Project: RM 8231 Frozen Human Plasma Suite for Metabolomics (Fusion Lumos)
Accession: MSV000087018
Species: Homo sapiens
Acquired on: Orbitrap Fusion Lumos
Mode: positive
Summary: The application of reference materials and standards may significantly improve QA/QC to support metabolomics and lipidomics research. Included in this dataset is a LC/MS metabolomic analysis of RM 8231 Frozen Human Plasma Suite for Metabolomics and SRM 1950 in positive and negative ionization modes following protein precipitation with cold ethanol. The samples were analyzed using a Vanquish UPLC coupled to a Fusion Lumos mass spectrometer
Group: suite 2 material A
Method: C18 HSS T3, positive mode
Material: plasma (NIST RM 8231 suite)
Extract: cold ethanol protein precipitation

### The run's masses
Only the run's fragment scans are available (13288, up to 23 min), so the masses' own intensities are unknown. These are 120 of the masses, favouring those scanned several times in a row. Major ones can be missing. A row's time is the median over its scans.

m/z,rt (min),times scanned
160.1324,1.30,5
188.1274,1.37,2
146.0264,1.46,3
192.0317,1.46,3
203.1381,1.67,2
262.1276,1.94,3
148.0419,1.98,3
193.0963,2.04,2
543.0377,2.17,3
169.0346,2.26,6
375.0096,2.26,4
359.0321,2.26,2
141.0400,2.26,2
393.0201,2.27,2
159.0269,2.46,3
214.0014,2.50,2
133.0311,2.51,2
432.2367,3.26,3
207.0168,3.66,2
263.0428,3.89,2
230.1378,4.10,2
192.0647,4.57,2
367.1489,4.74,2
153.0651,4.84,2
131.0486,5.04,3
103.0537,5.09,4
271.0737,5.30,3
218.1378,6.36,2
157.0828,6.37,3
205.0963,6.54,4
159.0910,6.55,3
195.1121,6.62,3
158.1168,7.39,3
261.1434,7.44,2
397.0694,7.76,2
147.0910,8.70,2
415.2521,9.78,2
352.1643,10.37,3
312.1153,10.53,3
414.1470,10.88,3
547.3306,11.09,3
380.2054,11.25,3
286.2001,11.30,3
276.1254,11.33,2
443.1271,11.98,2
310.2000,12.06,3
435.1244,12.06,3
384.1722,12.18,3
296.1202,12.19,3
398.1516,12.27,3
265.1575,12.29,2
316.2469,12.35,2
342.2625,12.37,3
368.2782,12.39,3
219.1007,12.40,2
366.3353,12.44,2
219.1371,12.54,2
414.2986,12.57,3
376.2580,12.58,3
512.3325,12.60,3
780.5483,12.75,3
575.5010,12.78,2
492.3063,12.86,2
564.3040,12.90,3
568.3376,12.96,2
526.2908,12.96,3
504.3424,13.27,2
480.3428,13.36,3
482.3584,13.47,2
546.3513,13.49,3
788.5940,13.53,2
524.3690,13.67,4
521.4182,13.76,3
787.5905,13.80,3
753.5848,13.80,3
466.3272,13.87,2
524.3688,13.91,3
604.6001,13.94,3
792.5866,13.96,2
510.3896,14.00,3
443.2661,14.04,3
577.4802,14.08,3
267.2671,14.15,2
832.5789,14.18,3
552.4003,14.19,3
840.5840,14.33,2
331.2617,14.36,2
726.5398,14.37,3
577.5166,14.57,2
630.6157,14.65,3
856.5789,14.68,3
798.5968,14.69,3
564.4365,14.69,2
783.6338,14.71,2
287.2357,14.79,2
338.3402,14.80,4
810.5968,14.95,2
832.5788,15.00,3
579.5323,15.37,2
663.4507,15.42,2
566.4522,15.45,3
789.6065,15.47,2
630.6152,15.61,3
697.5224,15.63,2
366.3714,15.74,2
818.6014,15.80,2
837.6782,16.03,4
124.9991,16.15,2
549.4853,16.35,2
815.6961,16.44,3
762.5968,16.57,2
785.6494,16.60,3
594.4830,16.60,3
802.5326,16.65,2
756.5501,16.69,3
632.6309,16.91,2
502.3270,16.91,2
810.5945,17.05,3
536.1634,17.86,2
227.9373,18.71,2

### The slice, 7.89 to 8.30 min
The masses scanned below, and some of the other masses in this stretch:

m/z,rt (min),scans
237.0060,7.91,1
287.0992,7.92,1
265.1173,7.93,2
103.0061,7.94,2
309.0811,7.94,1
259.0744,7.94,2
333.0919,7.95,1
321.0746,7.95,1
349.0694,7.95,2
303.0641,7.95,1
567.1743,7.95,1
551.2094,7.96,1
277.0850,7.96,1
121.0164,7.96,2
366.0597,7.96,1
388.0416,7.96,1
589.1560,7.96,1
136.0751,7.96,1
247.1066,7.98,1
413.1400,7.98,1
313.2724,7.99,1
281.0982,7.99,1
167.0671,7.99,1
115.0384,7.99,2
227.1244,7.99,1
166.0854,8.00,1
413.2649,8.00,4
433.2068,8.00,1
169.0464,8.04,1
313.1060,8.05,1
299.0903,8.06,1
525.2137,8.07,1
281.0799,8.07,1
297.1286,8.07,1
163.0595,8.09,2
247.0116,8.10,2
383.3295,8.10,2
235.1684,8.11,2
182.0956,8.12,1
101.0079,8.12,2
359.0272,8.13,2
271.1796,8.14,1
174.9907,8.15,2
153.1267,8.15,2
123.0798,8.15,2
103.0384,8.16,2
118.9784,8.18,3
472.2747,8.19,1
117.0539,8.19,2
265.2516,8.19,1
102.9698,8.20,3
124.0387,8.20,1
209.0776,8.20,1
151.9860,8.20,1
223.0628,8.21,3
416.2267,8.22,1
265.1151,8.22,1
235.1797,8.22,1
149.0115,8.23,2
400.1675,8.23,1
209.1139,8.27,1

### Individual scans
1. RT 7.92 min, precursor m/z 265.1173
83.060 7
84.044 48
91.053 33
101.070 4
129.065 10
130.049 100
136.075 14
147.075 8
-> [M+H]+ of Phenylacetylglutamine (C13H16N2O4); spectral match. NC(=O)CCC(NC(=O)Cc1ccccc1)C(=O)O. Class: Organic acids and derivatives > Carboxylic acids and derivatives.
Fragment ions:
83.060 = C4H7N2+ (C9H10O4 lost)
84.044 = C4H6NO+ (C9H11NO3 lost)
91.053 = C7H7+ benzyl/tropylium
101.070 = C4H9N2O+ (C9H8O3 lost)
129.065 = C5H9N2O2+ (C8H8O2 lost)
130.049 = C5H8NO3+ from *C(CCC(N)=O)C(=O)O
136.075 = C8H10NO+ from *NC(=O)Cc1ccccc1
147.075 = C5H11N2O3+ from *NC(CCC(N)=O)C(=O)O

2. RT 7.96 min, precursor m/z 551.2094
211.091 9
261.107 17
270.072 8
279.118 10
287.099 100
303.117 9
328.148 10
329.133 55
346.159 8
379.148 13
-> Comes out with scan 1, and together they fit one molecule, C13H16N2O4, as [M+H]+ there and [2M+Na]+ here. So this ion is probably C26H32N4NaO8+.
Fragment ions:
211.091 = C6H15N2O6+
270.072 = C13H13NNaO4+
287.099 = C13H16N2NaO4+
328.148 = C14H22N3O6+

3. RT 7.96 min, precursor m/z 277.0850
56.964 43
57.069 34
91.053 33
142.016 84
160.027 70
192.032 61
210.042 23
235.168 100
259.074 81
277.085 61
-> Probably not a sample metabolite as such: calcium adduct ion, CaC12H17N2O3+. (p = 0.56)

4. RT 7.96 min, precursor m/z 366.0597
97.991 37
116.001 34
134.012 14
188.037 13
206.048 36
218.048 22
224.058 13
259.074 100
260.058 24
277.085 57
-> Probably not a sample metabolite as such: calcium adduct ion, CaC13H16N3O7+. (p = 0.63)

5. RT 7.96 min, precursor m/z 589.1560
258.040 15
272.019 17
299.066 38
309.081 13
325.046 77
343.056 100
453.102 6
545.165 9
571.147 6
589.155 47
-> Tentative formulas, best first: C26H29N4O10S+, score 0.12.

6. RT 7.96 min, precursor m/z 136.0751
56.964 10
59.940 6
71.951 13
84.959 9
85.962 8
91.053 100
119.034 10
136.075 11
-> Ion formula C8H10NO+; adduct and structure open. A better scan would help confirm this. (p = 0.96).
Fragment ions:
91.053 = C7H7+ (CH3NO lost)
136.075 = precursor

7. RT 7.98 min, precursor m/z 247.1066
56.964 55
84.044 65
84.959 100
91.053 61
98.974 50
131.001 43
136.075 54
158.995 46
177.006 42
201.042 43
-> Likely formula C13H14N2O3 ([M+H]+, ion C13H15N2O3+). Much of the strong signal is not assigned to this ion.

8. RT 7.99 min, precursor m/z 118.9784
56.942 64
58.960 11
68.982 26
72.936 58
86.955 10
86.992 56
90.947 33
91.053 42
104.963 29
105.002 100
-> Probably not a sample metabolite as such: iron adduct ion, FeC2H7O2+. (p = 0.97)

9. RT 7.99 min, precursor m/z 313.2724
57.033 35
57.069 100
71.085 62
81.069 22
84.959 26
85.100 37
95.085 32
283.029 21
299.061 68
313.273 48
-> A weak lead: MG 16:0, C19H38O4, [M+H-H2O]+. (p = 0.63).
Fragment ions:
57.033 = C3H5O+
57.069 = C4H9+
71.085 = C5H11+
81.069 = C6H9+
85.100 = C6H13+
95.085 = C7H11+
313.273 = precursor

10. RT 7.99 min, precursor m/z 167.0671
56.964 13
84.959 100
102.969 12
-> Likely inorganic or metal-containing ion. A better scan would help confirm this. (p = 0.78)

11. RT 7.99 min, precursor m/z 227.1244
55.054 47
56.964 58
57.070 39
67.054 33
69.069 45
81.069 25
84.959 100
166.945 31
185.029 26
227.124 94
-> Small ions: 69.069 C5H9+, 57.070 C4H9+, 55.054 C4H7+.

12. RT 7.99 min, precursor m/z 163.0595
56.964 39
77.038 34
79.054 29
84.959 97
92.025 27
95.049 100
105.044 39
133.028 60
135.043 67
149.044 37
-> Best ion formula, uncertain: C6H11O5+.

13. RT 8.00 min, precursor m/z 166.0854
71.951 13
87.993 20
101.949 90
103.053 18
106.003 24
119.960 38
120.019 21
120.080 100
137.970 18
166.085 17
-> [M+H]+ of C9H11NO2, probably Phenylalanine, NC(Cc1ccccc1)C(=O)O. (p = 0.74).
Fragment ions:
103.053 = C8H7+ (CH5NO2 lost)
120.019 = C7H4O2+•
120.080 = C8H10N+ phenylalanine immonium
166.085 = precursor
Structure candidates for C9H11NO2 [M+H]+, most likely first:
0.74 Phenylalanine, NC(Cc1ccccc1)C(=O)O
0.26 none of these

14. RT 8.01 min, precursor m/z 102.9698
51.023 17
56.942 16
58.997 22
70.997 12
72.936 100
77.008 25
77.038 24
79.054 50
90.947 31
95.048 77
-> No confident match or formula.

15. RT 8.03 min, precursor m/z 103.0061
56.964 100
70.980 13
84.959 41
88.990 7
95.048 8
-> Likely inorganic or metal-containing ion. (p = 0.80)

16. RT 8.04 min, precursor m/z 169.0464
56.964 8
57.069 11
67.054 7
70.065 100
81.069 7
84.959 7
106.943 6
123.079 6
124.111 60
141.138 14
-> Small ions: 67.054 C5H7+, 57.069 C4H9+.

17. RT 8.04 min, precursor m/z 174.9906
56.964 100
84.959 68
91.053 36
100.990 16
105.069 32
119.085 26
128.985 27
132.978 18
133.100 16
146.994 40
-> Probably not a sample metabolite as such: calcium adduct ion, CaC4H7O5+. A better scan would help confirm this. (p = 0.91)

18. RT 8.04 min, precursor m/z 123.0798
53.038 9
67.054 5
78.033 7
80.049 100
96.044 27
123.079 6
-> Best ion formula, uncertain: C8H11O+. This ion alone may not settle the call. Much of the strong signal is not assigned to this ion.

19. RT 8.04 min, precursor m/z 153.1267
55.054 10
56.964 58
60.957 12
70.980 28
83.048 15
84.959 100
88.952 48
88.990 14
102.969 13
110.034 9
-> Likely formula C10H16O ([M+H]+, ion C10H17O+). Much of the strong signal is not assigned to this ion.

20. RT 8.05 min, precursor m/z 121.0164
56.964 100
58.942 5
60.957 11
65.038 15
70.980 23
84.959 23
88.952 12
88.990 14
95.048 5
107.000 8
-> Probably not a sample metabolite as such: calcium adduct ion, CaC2H9O3+. (p = 0.84)

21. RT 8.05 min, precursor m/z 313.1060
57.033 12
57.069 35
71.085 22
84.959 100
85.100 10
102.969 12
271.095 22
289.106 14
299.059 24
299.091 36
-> Best ion formula, uncertain: C18H17O5+. The call may need more than this one scan.

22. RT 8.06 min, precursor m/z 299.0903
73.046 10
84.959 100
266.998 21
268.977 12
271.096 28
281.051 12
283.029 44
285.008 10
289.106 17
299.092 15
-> Best ion formula, uncertain: C17H15O5+. The call may need more than this one scan. Much of the strong signal is not assigned to this ion.

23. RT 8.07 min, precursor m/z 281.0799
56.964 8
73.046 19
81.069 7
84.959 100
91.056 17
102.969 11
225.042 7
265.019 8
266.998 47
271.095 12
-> Best ion formula, uncertain: C17H13O4+. The call may need more than this one scan. Much of the strong signal is not assigned to this ion.

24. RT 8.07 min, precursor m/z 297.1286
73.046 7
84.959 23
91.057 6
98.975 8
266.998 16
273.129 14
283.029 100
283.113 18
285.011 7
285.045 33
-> Unknown.

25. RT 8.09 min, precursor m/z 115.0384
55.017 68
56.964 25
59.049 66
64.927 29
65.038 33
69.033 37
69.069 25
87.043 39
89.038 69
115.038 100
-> Losses from the precursor: CO to 87.043, CH2O2 to 69.033, C2H4O2 to 55.017. Small ions: 87.043 C4H7O2+, 69.033 C4H5O+, 65.038 C5H5+, 59.049 C3H7O+, 55.017 C3H3O+.

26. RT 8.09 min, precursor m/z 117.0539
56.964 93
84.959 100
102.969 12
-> Best ion formula, uncertain: C5H9O3+. The call may need more than this one scan. Much of the strong signal is not assigned to this ion.

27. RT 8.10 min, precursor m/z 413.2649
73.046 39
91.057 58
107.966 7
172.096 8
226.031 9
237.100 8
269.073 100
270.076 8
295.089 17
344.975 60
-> Ion formula C24H38NaO4+; adduct and structure open. A better scan would help confirm this. Much of the strong signal is not assigned to this ion.

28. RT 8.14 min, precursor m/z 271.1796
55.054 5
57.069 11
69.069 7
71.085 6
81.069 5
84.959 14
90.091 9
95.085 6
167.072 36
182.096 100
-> Tentatively Doxylamine, CN(C)CCOC(C)(c1ccccc1)c1ccccn1 (C17H22N2O, [M+H]+). (p = 0.68). Likely class: Benzene and substituted derivatives.
Fragment ions:
55.054 = C4H7+
57.069 = C4H9+
69.069 = C5H9+
71.085 = C5H11+
81.069 = C6H9+ (C11H14N2O lost)
90.091 = C4H12NO+ (C13H11N lost)
95.085 = C7H11+ (C10H12N2O lost)
167.072 = C12H9N+•
182.096 = C13H12N+ (C4H11NO lost)
Structure candidates for C17H22N2O [M+H]+, most likely first:
0.68 Doxylamine, CN(C)CCOC(C)(c1ccccc1)c1ccccn1
0.32 none of these

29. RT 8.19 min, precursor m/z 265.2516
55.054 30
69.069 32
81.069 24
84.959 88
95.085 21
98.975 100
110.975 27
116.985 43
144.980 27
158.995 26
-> Ion formula C18H33O+; adduct and structure open. Much of the strong signal is not assigned to this ion.

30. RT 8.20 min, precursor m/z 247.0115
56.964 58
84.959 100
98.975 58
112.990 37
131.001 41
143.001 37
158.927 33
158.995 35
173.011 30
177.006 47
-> Probably not a sample metabolite as such: calcium adduct ion, CaC7H11O7+. (p = 0.58)

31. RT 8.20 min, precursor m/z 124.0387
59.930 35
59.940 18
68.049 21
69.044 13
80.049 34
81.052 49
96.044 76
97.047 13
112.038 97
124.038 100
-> Likely formula C6H5NO2 ([M+H]+, ion C6H6NO2+). (p = 0.79).
Fragment ions:
68.049 = C4H6N+ (C2O2 lost)
80.049 = C5H6N+ (CO2 lost)
96.044 = C5H6NO+ (CO lost)
124.038 = precursor

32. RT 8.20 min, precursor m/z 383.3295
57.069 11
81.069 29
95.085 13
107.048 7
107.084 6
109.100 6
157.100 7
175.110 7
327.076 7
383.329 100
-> [M+H]+ of C27H42O; a weak lead is 3,5-cholestadien-7-one, CC(C)CCCC(C)C1CCC2C3C(=O)C=C4C=CCCC4(C)C3CCC12C or something close to it. (p = 0.51). Likely class: Steroids and steroid derivatives.
Fragment ions:
57.069 = C4H9+
81.069 = C6H9+
95.085 = C7H11+
107.048 = C7H7O+
107.084 = C8H11+
109.100 = C8H13+
157.100 = C12H13+
175.110 = C12H15O+
383.329 = precursor
Structure candidates for C27H42O [M+H]+, most likely first:
0.41 3,5-cholestadien-7-one, CC(C)CCCC(C)C1CCC2C3C(=O)C=C4C=CCCC4(C)C3CCC12C
0.20 CC(C)CCCC(C)C1CCC2C3=CC=C4CC(=O)CCC4(C)C3CCC21C
0.06 CC(C)CCCC(C)C1CCC2C3=CC(=O)C4CC=CCC4(C)C3CCC21C
0.33 none of these

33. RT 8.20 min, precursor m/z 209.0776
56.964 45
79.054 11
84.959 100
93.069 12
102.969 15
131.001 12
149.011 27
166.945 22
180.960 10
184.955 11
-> Best ion formula, uncertain: C9H14NaO4+. This ion alone may not settle the call. Much of the strong signal is not assigned to this ion.

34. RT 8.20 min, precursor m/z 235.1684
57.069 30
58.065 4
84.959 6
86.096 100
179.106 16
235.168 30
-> Losses from the precursor: C4H8 to 179.106. Small ions: 86.096 C5H12N+, 57.069 C4H9+. Commonly read as 86.096 (leucine or isoleucine immonium), though other structures fit.

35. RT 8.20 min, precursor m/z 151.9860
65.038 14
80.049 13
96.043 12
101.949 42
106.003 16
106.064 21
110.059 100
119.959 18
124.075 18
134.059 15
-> Losses from the precursor: CH4O to 119.959.

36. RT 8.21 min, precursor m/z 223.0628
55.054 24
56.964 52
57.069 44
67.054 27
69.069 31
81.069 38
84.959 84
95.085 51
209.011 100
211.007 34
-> Small ions: 95.085 C7H11+, 81.069 C6H9+, 69.069 C5H9+, 67.054 C5H7+, 57.069 C4H9+, 55.054 C4H7+.

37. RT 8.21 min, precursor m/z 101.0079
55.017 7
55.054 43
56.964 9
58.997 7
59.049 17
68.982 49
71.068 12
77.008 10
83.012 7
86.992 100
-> Probably not a sample metabolite as such: magnesium adduct ion, MgC2H5O3+. (p = 0.97)

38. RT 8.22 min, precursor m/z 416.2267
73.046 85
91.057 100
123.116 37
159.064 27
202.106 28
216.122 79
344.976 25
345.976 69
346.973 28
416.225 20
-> Small ions: 159.064 C7H11O4+, 123.116 C9H15+.

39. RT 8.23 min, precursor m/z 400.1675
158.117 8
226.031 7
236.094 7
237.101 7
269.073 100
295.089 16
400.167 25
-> Tentatively 7-Hydroxy Quetiapine, OCCOCCN1CCN(C2=Nc3ccc(O)cc3Sc3ccccc32)CC1 (C21H25N3O3S, [M+H]+). (p = 0.68).
Fragment ions:
158.117 = C8H16NO2+
226.031 = C13H8NOS+ (C8H18N2O2 lost)
237.101 = C15H13N2O+ (C6H13NO2S lost)
269.073 = C15H13N2OS+ (C6H13NO2 lost)
295.089 = C17H15N2OS+ (C4H11NO2 lost)
400.167 = precursor
Structure candidates for C21H25N3O3S [M+H]+, most likely first:
0.68 7-Hydroxy Quetiapine, OCCOCCN1CCN(C2=Nc3ccc(O)cc3Sc3ccccc32)CC1
0.06 Quetiapine Sulfoxide, [O-][S+]1c2ccccc2N=C(N2CCN(CCOCCO)CC2)c2ccccc21
0.04 OCCOCCN1CCN(C2=Nc3cc(O)ccc3Sc3ccccc32)CC1
0.22 none of these

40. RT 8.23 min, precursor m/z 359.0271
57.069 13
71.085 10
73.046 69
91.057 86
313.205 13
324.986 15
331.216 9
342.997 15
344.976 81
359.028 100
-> Small ions: 71.085 C5H11+, 57.069 C4H9+.

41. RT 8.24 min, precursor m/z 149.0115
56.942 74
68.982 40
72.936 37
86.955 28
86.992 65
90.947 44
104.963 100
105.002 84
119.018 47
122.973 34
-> Probably not a sample metabolite as such: iron adduct ion, FeCH9N4O+. (p = 0.97)

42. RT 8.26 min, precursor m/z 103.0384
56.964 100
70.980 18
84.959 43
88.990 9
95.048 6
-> Best ion formula, uncertain: C4H7O3+. The call may need more than this one scan. Much of the strong signal is not assigned to this ion.

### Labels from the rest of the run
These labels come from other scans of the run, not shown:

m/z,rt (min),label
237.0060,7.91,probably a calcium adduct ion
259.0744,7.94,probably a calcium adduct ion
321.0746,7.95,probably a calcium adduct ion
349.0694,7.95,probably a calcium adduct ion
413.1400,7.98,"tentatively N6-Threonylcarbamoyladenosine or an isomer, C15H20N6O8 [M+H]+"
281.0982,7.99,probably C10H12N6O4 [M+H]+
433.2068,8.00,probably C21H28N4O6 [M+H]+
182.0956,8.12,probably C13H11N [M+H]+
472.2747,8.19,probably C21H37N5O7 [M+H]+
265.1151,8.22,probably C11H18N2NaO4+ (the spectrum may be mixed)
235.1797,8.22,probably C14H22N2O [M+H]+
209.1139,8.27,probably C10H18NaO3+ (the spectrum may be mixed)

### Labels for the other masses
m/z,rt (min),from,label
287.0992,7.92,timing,probably [M+Na]+ of the molecule that gives 265.1173 (putatively Phenylacetylglutamine)
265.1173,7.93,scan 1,"putatively Phenylacetylglutamine, C13H16N2O4 [M+H]+"
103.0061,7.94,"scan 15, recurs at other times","probably an inorganic or metal-containing ion (perhaps background, or a peak's tail)"
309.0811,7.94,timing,probably [M+2Na-H]+ of the molecule that gives 265.1173 (putatively Phenylacetylglutamine)
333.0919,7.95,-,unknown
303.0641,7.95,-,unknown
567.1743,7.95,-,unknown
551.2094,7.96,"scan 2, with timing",probably [2M+Na]+ of the molecule that gives 265.1173 (putatively Phenylacetylglutamine)
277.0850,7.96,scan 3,probably a calcium adduct ion
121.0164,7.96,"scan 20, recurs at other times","probably a calcium adduct ion (perhaps background, or a peak's tail)"
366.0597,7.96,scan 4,probably a calcium adduct ion
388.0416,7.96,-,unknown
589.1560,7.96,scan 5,unknown
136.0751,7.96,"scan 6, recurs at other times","probably C8H10NO+ (perhaps background, or a peak's tail)"
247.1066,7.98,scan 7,probably C13H14N2O3 [M+H]+ (the spectrum may be mixed)
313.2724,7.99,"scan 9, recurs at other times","tentatively MG 16:0, C19H38O4 [M+H-H2O]+ (perhaps background, or a peak's tail)"
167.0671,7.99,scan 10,probably an inorganic or metal-containing ion
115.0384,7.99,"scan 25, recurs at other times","unknown (perhaps background, or a peak's tail)"
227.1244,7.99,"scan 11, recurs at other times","unknown (perhaps background, or a peak's tail)"
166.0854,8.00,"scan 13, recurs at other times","likely Phenylalanine, C9H11NO2 [M+H]+ (perhaps background, or a peak's tail)"
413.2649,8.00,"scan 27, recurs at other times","probably C24H38NaO4+ (the spectrum may be mixed) (perhaps background, or a peak's tail)"
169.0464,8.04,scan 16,unknown
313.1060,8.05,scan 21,tentatively C18H17O5+
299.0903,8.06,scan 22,tentatively C17H15O5+ (the spectrum may be mixed)
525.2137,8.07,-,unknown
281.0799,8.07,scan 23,tentatively C17H13O4+ (the spectrum may be mixed)
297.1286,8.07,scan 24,unknown
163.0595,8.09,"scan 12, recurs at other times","tentatively C6H11O5+ (perhaps background, or a peak's tail)"
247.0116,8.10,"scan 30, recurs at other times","probably a calcium adduct ion (perhaps background, or a peak's tail)"
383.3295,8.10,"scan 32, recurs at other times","tentatively 3,5-cholestadien-7-one or an isomer, C27H42O [M+H]+ (perhaps background, or a peak's tail)"
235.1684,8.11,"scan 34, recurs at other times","unknown (perhaps background, or a peak's tail)"
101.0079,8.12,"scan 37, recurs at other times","probably a magnesium adduct ion (perhaps background, or a peak's tail)"
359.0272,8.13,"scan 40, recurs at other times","unknown (perhaps background, or a peak's tail)"
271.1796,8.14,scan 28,"tentatively Doxylamine, C17H22N2O [M+H]+"
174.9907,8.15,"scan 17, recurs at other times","probably a calcium adduct ion (perhaps background, or a peak's tail)"
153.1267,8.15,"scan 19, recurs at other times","probably C10H16O [M+H]+ (the spectrum may be mixed) (perhaps background, or a peak's tail)"
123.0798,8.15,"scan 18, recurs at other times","tentatively C8H11O+ (the spectrum may be mixed) (perhaps background, or a peak's tail)"
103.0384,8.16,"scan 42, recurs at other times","tentatively C4H7O3+ (the spectrum may be mixed) (perhaps background, or a peak's tail)"
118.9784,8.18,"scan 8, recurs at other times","probably an iron adduct ion (perhaps background, or a peak's tail)"
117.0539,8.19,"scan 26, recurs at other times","tentatively C5H9O3+ (the spectrum may be mixed) (perhaps background, or a peak's tail)"
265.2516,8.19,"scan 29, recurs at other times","probably C18H33O+ (the spectrum may be mixed) (perhaps background, or a peak's tail)"
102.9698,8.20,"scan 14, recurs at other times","unknown (perhaps background, or a peak's tail)"
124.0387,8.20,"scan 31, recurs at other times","probably C6H5NO2 [M+H]+ (perhaps background, or a peak's tail)"
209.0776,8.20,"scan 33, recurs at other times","tentatively C9H14NaO4+ (the spectrum may be mixed) (perhaps background, or a peak's tail)"
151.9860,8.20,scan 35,unknown
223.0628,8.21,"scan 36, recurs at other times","unknown (perhaps background, or a peak's tail)"
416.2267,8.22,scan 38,unknown
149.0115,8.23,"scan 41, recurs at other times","probably an iron adduct ion (perhaps background, or a peak's tail)"
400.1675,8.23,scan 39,"tentatively 7-Hydroxy Quetiapine, C21H25N3O3S [M+H]+"

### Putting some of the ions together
- At 7.93 min, 4 masses probably come from one molecule, putatively Phenylacetylglutamine (C13H16N2O4): 265.1173 [M+H]+, 287.0992 [M+Na]+, 309.0811 [M+2Na-H]+ and 551.2094 [2M+Na]+.